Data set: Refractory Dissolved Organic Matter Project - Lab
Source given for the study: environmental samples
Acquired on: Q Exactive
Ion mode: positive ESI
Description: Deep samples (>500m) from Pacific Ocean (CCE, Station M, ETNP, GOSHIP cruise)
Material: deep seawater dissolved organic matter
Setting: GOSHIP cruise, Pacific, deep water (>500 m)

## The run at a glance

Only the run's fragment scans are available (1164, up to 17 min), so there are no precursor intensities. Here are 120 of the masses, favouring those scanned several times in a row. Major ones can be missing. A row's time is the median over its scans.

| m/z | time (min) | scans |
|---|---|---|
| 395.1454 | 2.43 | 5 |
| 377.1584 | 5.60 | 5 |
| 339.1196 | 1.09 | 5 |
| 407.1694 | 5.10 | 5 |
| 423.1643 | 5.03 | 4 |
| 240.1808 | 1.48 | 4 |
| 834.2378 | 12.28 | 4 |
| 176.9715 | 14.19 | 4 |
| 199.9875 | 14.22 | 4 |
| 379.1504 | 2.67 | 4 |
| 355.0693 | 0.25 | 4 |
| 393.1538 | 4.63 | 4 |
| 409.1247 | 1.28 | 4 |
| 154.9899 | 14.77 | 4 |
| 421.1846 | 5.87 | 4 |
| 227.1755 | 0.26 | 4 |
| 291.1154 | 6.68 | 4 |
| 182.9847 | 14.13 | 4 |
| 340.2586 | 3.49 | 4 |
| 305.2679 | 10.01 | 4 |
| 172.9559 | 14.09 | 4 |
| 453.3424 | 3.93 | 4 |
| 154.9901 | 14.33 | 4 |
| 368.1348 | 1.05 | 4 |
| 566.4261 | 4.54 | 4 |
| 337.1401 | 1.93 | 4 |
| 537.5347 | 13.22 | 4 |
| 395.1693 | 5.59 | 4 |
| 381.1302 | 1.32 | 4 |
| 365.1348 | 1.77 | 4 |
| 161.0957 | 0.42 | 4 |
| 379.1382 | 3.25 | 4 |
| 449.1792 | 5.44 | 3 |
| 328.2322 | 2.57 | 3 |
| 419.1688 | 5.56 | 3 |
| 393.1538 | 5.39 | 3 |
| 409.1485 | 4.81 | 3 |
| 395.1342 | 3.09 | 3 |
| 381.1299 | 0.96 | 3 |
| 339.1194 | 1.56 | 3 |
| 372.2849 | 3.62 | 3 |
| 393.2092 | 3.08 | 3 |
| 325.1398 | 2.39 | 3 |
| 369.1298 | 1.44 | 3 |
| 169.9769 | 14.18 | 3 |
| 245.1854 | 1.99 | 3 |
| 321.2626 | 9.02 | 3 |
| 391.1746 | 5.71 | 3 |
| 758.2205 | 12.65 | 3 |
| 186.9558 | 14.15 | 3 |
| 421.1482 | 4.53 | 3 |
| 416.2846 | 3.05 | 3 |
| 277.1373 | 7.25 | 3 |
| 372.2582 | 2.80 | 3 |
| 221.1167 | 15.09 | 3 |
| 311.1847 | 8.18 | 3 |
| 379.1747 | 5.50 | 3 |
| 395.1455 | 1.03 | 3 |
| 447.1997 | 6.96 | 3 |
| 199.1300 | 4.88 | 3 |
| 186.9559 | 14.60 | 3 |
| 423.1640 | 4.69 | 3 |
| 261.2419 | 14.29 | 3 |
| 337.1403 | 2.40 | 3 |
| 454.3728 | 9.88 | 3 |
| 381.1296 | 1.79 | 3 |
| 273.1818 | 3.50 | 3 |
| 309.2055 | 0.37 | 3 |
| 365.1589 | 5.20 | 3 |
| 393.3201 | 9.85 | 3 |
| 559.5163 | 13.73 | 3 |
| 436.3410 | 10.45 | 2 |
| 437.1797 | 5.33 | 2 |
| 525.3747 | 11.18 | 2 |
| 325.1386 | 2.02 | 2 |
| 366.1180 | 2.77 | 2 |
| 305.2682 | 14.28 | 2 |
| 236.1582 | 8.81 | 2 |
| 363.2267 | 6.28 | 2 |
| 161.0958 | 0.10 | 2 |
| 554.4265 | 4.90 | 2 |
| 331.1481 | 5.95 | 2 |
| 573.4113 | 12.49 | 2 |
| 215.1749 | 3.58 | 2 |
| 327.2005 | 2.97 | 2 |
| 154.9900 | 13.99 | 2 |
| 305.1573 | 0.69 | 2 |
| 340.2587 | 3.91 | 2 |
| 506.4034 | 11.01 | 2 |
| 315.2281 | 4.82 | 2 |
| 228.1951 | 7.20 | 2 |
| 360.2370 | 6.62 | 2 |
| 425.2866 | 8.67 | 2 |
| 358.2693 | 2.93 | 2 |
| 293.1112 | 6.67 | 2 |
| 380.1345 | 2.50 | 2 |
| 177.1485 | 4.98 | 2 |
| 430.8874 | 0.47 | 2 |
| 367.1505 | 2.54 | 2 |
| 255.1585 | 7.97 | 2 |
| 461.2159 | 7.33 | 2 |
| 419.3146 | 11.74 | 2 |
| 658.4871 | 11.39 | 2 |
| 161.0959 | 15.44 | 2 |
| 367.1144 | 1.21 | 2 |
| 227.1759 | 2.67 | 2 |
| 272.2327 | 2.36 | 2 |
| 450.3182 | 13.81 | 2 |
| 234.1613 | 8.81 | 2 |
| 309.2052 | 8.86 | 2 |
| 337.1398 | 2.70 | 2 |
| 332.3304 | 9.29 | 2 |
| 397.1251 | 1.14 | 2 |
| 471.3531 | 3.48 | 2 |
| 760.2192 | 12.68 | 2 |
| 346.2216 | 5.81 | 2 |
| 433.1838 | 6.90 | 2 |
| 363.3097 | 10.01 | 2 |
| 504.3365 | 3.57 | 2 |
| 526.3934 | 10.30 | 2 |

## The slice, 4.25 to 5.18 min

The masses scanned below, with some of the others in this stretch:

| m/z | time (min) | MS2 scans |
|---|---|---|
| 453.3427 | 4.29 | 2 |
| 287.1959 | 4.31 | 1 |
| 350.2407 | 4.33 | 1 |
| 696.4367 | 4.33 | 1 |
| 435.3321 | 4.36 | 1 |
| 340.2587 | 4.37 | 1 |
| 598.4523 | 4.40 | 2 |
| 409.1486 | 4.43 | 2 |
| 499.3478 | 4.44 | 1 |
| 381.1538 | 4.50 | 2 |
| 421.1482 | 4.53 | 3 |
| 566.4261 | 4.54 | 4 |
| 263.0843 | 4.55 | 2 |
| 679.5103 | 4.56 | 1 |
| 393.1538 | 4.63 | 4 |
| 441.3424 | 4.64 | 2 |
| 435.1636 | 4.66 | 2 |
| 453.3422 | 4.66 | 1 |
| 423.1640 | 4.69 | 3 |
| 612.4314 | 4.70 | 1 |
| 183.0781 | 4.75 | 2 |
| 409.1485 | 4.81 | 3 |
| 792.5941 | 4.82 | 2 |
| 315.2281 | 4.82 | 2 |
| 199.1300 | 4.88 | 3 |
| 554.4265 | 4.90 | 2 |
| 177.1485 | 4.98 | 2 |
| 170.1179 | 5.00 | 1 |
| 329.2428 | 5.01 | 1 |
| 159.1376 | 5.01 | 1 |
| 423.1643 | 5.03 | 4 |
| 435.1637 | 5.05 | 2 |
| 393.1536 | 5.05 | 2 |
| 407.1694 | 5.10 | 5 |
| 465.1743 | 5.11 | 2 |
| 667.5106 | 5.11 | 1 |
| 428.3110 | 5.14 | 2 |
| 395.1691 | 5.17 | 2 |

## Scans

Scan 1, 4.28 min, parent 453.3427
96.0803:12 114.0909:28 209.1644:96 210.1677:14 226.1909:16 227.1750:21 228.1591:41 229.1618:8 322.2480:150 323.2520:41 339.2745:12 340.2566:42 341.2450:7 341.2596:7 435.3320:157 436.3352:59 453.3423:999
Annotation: Ion formula C24H45N4O4+; adduct and structure open. Likely class: Lactams.
Assigned peaks:
453.3423 C24H45N4O4+ precursor
435.3320 C24H43N4O3+
339.2745 C18H35N4O2+
322.2480 C18H32N3O2+
228.1591 C12H22NO3+
227.1750 C12H23N2O2+
226.1909 C12H24N3O+
209.1644 C12H21N2O+
114.0909 C6H12NO+
96.0803 C6H10N+

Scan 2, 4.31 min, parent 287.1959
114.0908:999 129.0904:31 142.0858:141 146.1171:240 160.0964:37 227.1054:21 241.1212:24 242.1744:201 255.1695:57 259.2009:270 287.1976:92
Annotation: Likely formula C14H26N2O4 ([M+H]+, ion C14H27N2O4+). Likely class: Carboxylic acids and derivatives.
Chance of each structure for C14H26N2O4 [M+H]+:
COC(=O)CCCCCNC(=O)CCCCCNC=O (in silico): 16%
not listed: 84%
Assigned peaks:
287.1976 C14H27N2O4+ precursor
259.2009 C13H27N2O3+
255.1695 C13H23N2O3+
242.1744 C13H24NO3+
146.1171 C7H16NO2+
142.0858 C7H12NO2+
114.0908 C6H12NO+

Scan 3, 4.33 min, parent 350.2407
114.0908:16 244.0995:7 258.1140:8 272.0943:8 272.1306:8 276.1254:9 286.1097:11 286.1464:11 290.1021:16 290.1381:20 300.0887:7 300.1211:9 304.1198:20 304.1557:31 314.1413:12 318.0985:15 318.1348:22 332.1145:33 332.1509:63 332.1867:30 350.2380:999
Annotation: Ion formula C17H33N3NaO3+; adduct and structure open. This ion alone may not settle the call.

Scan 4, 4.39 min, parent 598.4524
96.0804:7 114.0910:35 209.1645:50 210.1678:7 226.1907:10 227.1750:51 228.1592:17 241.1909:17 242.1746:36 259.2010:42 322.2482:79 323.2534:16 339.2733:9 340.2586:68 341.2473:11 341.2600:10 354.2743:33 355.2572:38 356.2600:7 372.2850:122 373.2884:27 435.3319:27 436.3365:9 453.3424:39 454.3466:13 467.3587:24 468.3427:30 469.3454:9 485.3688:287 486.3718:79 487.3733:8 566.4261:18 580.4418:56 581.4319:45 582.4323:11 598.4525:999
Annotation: Likely formula C31H59N5O6 ([M+H]+, ion C31H60N5O6+).
Chance of each structure for C31H59N5O6 [M+H]+:
COC(=O)CCCCCNC(=O)CCCCCNC(=O)CCCCCNC(=O)CCCCCNC(=O)CCCCCN (in silico): 14%
not listed: 86%
Assigned peaks:
598.4525 C31H60N5O6+ precursor
580.4418 C31H58N5O5+
566.4261 C30H56N5O5+
453.3424 C24H45N4O4+
435.3319 C24H43N4O3+
355.2572 C19H35N2O4+
354.2743 C19H36N3O3+
340.2586 C18H34N3O3+
322.2482 C18H32N3O2+
259.2010 C13H27N2O3+
242.1746 C13H24NO3+
241.1909 C13H25N2O2+
228.1592 C12H22NO3+
227.1750 C12H23N2O2+
209.1645 C12H21N2O+
114.0910 C6H12NO+

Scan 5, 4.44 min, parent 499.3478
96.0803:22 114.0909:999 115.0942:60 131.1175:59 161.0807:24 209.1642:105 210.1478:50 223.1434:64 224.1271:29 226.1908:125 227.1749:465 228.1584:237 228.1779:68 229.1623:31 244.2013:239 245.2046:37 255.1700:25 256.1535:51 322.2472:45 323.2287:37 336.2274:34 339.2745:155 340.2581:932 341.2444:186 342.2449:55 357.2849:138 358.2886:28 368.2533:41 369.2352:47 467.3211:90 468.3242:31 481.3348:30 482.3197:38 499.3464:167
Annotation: Likely formula C25H46N4O6 ([M+H]+, ion C25H47N4O6+).
Chance of each structure for C25H46N4O6 [M+H]+:
COC(=O)CCCCC(=O)NCCCCCC(=O)NCCCCCC(=O)NCCCCCC(N)=O (in silico): 14%
not listed: 86%
Assigned peaks:
499.3464 C25H47N4O6+ precursor
467.3211 C24H43N4O5+
368.2533 C19H34N3O4+
357.2849 C18H37N4O3+
340.2581 C18H34N3O3+
339.2745 C18H35N4O2+
322.2472 C18H32N3O2+
256.1535 C13H22NO4+
244.2013 C12H26N3O2+
228.1584 C12H22NO3+
227.1749 C12H23N2O2+
226.1908 C12H24N3O+
223.1434 C12H19N2O2+
210.1478 C12H20NO2+
209.1642 C12H21N2O+
131.1175 C6H15N2O+
114.0909 C6H12NO+

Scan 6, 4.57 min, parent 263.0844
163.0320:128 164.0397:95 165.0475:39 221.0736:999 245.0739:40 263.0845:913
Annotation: Likely formula C13H14N2O2S ([M+H]+, ion C13H15N2O2S+).
Assigned peaks:
263.0845 C13H15N2O2S+ precursor
245.0739 C13H13N2OS+
221.0736 C11H13N2OS+
163.0320 C8H7N2S+

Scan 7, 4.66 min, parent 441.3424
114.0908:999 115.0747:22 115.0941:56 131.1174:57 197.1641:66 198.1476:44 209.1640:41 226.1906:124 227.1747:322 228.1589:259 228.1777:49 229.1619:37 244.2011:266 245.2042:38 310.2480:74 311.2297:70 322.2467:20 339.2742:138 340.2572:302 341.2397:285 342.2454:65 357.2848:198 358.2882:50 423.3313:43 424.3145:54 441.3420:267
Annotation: Tentative composition C23H45N4O4+.
Assigned peaks:
441.3420 C23H45N4O4+ precursor
424.3145 C23H42N3O4+
423.3313 C23H43N4O3+
357.2848 C18H37N4O3+
340.2572 C18H34N3O3+
339.2742 C18H35N4O2+
310.2480 C17H32N3O2+
244.2011 C12H26N3O2+
228.1589 C12H22NO3+
227.1747 C12H23N2O2+
226.1906 C12H24N3O+
209.1640 C12H21N2O+
198.1476 C11H20NO2+
197.1641 C11H21N2O+
131.1174 C6H15N2O+
114.0908 C6H12NO+

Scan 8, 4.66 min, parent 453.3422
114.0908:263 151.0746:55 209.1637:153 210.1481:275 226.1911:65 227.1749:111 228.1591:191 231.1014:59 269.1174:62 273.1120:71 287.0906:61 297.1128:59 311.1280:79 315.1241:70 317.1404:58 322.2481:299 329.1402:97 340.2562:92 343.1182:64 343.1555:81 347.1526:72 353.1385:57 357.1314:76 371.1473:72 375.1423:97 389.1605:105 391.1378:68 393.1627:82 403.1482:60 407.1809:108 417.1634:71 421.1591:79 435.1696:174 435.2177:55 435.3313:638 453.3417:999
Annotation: Likely formula C24H44N4O4 ([M+H]+, ion C24H45N4O4+).
Chance of each structure for C24H44N4O4 [M+H]+:
O=C1CCCCCNC(=O)CCCCCNC(=O)CCCCCNC(=O)CCCCCN1: 29%
O=C1CCCCC(=O)NCCCCCCNC(=O)CCCCC(=O)NCCCCCCN1: 25%
not listed: 46%
Assigned peaks:
453.3417 C24H45N4O4+ precursor
435.3313 C24H43N4O3+
322.2481 C18H32N3O2+
231.1014 C14H15O3+
228.1591 C12H22NO3+
227.1749 C12H23N2O2+
226.1911 C12H24N3O+
210.1481 C12H20NO2+
209.1637 C12H21N2O+
151.0746 C9H11O2+
114.0908 C6H12NO+

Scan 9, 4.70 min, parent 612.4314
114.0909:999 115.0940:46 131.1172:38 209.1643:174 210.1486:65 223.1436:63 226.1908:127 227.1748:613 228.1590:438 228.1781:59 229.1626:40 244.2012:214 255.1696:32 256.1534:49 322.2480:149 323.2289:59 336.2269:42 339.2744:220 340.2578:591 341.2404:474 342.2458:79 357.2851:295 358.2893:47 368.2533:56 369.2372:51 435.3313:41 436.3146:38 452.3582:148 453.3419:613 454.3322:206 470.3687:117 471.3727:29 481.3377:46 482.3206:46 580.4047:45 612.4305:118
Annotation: Likely formula C31H57N5O7 ([M+H]+, ion C31H58N5O7+).
Chance of each structure for C31H57N5O7 [M+H]+:
COC(=O)CCCCC(=O)NCCCCCC(=O)NCCCCCC(=O)NCCCCCC(=O)NCCCCCC(N)=O (in silico): 10%
not listed: 90%
Assigned peaks:
612.4305 C31H58N5O7+ precursor
580.4047 C30H54N5O6+
482.3206 C25H44N3O6+
470.3687 C24H48N5O4+
453.3419 C24H45N4O4+
452.3582 C24H46N5O3+
435.3313 C24H43N4O3+
369.2372 C19H33N2O5+
368.2533 C19H34N3O4+
357.2851 C18H37N4O3+
341.2404 C16H31N5O3+•
340.2578 C18H34N3O3+
339.2744 C18H35N4O2+
336.2269 C18H30N3O3+
322.2480 C18H32N3O2+
256.1534 C13H22NO4+
244.2012 C12H26N3O2+
228.1590 C12H22NO3+
227.1748 C12H23N2O2+
226.1908 C12H24N3O+
223.1436 C12H19N2O2+
210.1486 C12H20NO2+
209.1643 C12H21N2O+
114.0909 C6H12NO+

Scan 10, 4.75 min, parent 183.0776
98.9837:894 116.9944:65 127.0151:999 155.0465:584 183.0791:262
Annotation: Triethyl phosphate, CCOP(=O)(OCC)OCC; C6H15O4P, [M+H]+. No standard was run. Likely class: Organic phosphoric acids and derivatives.
Chance of each structure for C6H15O4P [M+H]+:
Triethyl phosphate, CCOP(=O)(OCC)OCC: 97%
not listed: 3%
Assigned peaks:
183.0791 C6H16O4P+ precursor
155.0465 C4H12O4P+
127.0151 C2H8O4P+
98.9837 H4O4P+

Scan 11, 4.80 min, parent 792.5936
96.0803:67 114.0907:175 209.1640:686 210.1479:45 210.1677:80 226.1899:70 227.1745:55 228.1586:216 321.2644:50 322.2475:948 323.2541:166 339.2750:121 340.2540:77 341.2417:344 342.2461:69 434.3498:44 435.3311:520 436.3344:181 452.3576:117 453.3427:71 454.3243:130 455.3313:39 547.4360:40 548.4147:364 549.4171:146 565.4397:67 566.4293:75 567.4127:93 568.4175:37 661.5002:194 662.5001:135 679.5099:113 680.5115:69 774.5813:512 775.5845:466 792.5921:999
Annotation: Mass differences fit H2O to 774.5813. Fragments with one fitting formula: 114.0907 C6H12NO+, 96.0803 C6H10N+. No formula scored well. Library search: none.

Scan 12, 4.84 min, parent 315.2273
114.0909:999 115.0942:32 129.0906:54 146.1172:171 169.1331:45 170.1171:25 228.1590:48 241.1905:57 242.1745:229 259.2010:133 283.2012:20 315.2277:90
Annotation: Likely formula C16H30N2O4 ([M+H]+, ion C16H31N2O4+). Likely class: Fatty Acyls.
Chance of each structure for C16H30N2O4 [M+H]+:
CCC(=O)NCCCCCC(=O)NCCCCCC(=O)OC (in silico): 13%
not listed: 87%
Assigned peaks:
315.2277 C16H31N2O4+ precursor
259.2010 C13H27N2O3+
242.1745 C13H24NO3+
241.1905 C13H25N2O2+
228.1590 C12H22NO3+
169.1331 C9H17N2O+
146.1172 C7H16NO2+
129.0906 C7H13O2+
114.0909 C6H12NO+

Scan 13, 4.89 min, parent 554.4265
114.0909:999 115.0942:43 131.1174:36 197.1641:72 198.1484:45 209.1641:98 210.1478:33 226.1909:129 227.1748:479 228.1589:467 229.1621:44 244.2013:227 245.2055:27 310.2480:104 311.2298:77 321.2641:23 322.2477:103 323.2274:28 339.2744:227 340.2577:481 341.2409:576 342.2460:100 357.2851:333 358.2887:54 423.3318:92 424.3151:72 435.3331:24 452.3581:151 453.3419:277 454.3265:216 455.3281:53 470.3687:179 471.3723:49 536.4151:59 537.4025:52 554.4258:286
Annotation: Likely formula C29H55N5O5 ([M+H]+, ion C29H56N5O5+).
Assigned peaks:
554.4258 C29H56N5O5+ precursor
536.4151 C29H54N5O4+
470.3687 C24H48N5O4+
454.3265 C24H44N3O5+
453.3419 C24H45N4O4+
452.3581 C24H46N5O3+
424.3151 C23H42N3O4+
423.3318 C23H43N4O3+
357.2851 C18H37N4O3+
340.2577 C18H34N3O3+
339.2744 C18H35N4O2+
322.2477 C18H32N3O2+
310.2480 C17H32N3O2+
244.2013 C12H26N3O2+
228.1589 C12H22NO3+
227.1748 C12H23N2O2+
226.1909 C12H24N3O+
209.1641 C12H21N2O+
198.1484 C11H20NO2+
197.1641 C11H21N2O+
114.0909 C6H12NO+

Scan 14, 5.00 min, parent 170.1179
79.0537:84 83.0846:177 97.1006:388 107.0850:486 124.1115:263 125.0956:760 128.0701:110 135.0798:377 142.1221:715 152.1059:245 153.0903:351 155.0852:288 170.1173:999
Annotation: Ion formula C9H16NO2+; adduct and structure open.
Chance of each structure for C9H17NO3 [M+H-H2O]+:
9-amino-9-oxononanoic acid, NC(=O)CCCCCCCC(=O)O: 10%
not listed: 90%
Assigned peaks:
170.1173 C9H16NO2+ precursor
153.0903 C9H13O2+
152.1059 C9H14NO+
142.1221 C8H16NO+
135.0798 C9H11O+
128.0701 C6H10NO2+
125.0956 C8H13O+
124.1115 C8H14N+
107.0850 C8H11+
97.1006 C7H13+
83.0846 C6H11+
79.0537 C6H7+

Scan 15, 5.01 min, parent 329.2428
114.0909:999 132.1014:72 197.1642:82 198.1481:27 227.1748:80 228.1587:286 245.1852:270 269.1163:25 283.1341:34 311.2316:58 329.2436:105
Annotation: Likely formula C17H32N2O4 ([M+H]+, ion C17H33N2O4+). Likely class: Fatty Acyls.
Chance of each structure for C17H32N2O4 [M+H]+:
CCCCC(=O)NCCCCCC(=O)NCCCCCC(=O)O (in silico): 10%
CC(C)CC(=O)NCCCCCC(=O)NCCCCCC(=O)O (in silico): 5%
not listed: 85%
Assigned peaks:
329.2436 C17H33N2O4+ precursor
311.2316 C17H31N2O3+
245.1852 C12H25N2O3+
228.1587 C12H22NO3+
227.1748 C12H23N2O2+
197.1642 C11H21N2O+
132.1014 C6H14NO2+
114.0909 C6H12NO+

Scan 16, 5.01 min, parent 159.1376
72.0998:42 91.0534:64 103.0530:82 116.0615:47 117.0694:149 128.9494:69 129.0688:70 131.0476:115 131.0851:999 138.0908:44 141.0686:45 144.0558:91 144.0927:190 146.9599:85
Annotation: No formula scored well. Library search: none.

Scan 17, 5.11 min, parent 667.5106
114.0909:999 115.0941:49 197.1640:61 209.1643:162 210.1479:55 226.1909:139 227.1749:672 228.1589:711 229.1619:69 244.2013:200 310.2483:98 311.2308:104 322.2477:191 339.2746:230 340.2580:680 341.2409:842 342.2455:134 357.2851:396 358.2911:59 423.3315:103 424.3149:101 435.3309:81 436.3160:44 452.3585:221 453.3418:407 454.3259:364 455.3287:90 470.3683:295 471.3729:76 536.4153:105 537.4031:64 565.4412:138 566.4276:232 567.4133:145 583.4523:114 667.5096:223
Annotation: Tentative composition C35H67N6O6+.
Chance of each structure for C35H66N6O6 [M+H]+:
CCCCC(=O)NCCCCCC(=O)NCCCCCC(=O)NCCCCCC(=O)NCCCCCC(=O)NCCCCCC(N)=O (in silico): 12%
not listed: 88%
Assigned peaks:
667.5096 C35H67N6O6+ precursor
583.4523 C30H59N6O5+
567.4133 C33H53N5O3+•
565.4412 C30H57N6O4+
536.4153 C29H54N5O4+
470.3683 C24H48N5O4+
454.3259 C24H44N3O5+
453.3418 C24H45N4O4+
435.3309 C24H43N4O3+
424.3149 C23H42N3O4+
423.3315 C23H43N4O3+
357.2851 C18H37N4O3+
340.2580 C18H34N3O3+
339.2746 C18H35N4O2+
322.2477 C18H32N3O2+
311.2308 C17H31N2O3+
310.2483 C17H32N3O2+
244.2013 C12H26N3O2+
228.1589 C12H22NO3+
227.1749 C12H23N2O2+
226.1909 C12H24N3O+
210.1479 C12H20NO2+
209.1643 C12H21N2O+
197.1640 C11H21N2O+
114.0909 C6H12NO+

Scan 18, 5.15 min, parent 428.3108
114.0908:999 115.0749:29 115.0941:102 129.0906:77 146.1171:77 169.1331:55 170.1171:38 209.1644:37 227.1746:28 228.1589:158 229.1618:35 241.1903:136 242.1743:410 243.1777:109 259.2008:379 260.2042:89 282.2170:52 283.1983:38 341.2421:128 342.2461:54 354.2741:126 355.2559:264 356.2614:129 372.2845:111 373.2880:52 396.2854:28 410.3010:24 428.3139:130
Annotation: Likely formula C22H41N3O5 ([M+H]+, ion C22H42N3O5+).
Chance of each structure for C22H41N3O5 [M+H]+:
CCC(=O)NCCCCCC(=O)NCCCCCC(=O)NCCCCCC(=O)OC (in silico): 17%
not listed: 83%
Assigned peaks:
428.3139 C22H42N3O5+ precursor
372.2845 C19H38N3O4+
354.2741 C19H36N3O3+
341.2421 C18H33N2O4+
282.2170 C15H28N3O2+
259.2008 C13H27N2O3+
242.1743 C13H24NO3+
241.1903 C13H25N2O2+
228.1589 C12H22NO3+
169.1331 C9H17N2O+
146.1171 C7H16NO2+
129.0906 C7H13O2+
114.0908 C6H12NO+

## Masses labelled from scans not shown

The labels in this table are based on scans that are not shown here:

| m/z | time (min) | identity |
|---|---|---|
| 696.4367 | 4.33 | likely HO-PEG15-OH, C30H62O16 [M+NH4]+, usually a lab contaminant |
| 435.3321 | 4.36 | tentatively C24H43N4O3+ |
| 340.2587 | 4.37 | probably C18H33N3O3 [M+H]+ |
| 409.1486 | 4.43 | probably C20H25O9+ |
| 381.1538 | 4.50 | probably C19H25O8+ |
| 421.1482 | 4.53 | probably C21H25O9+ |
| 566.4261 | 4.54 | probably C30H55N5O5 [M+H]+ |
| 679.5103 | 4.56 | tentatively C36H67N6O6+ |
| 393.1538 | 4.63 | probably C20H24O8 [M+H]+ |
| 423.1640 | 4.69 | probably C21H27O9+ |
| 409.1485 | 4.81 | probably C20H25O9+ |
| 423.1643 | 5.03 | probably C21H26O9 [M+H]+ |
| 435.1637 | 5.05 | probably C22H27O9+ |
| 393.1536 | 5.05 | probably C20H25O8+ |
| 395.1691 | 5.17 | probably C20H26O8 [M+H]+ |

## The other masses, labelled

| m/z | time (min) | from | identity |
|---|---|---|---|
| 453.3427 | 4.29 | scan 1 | C24H45N4O4+ |
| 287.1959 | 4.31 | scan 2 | probably C14H26N2O4 [M+H]+ |
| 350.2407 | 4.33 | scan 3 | probably C17H33N3NaO3+ |
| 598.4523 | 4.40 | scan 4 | probably C31H59N5O6 [M+H]+ |
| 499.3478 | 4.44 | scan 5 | probably C25H46N4O6 [M+H]+ |
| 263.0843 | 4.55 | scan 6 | probably C13H14N2O2S [M+H]+ |
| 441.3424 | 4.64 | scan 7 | tentatively C23H45N4O4+ |
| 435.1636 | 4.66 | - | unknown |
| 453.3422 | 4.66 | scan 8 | probably C24H44N4O4 [M+H]+ |
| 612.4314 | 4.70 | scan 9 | probably C31H57N5O7 [M+H]+ |
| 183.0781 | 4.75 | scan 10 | Triethyl phosphate, C6H15O4P [M+H]+, usually a lab contaminant |
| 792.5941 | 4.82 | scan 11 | unknown |
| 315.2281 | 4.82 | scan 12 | probably C16H30N2O4 [M+H]+ |
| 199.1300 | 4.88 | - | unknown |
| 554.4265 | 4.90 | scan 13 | probably C29H55N5O5 [M+H]+ |
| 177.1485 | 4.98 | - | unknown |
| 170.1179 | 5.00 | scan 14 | C9H16NO2+ |
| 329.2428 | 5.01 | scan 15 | probably C17H32N2O4 [M+H]+ |
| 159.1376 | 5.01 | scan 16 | unknown |
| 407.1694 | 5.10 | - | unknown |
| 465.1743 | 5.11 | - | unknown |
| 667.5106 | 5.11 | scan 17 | tentatively C35H67N6O6+ |
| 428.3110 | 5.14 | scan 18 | probably C22H41N3O5 [M+H]+ |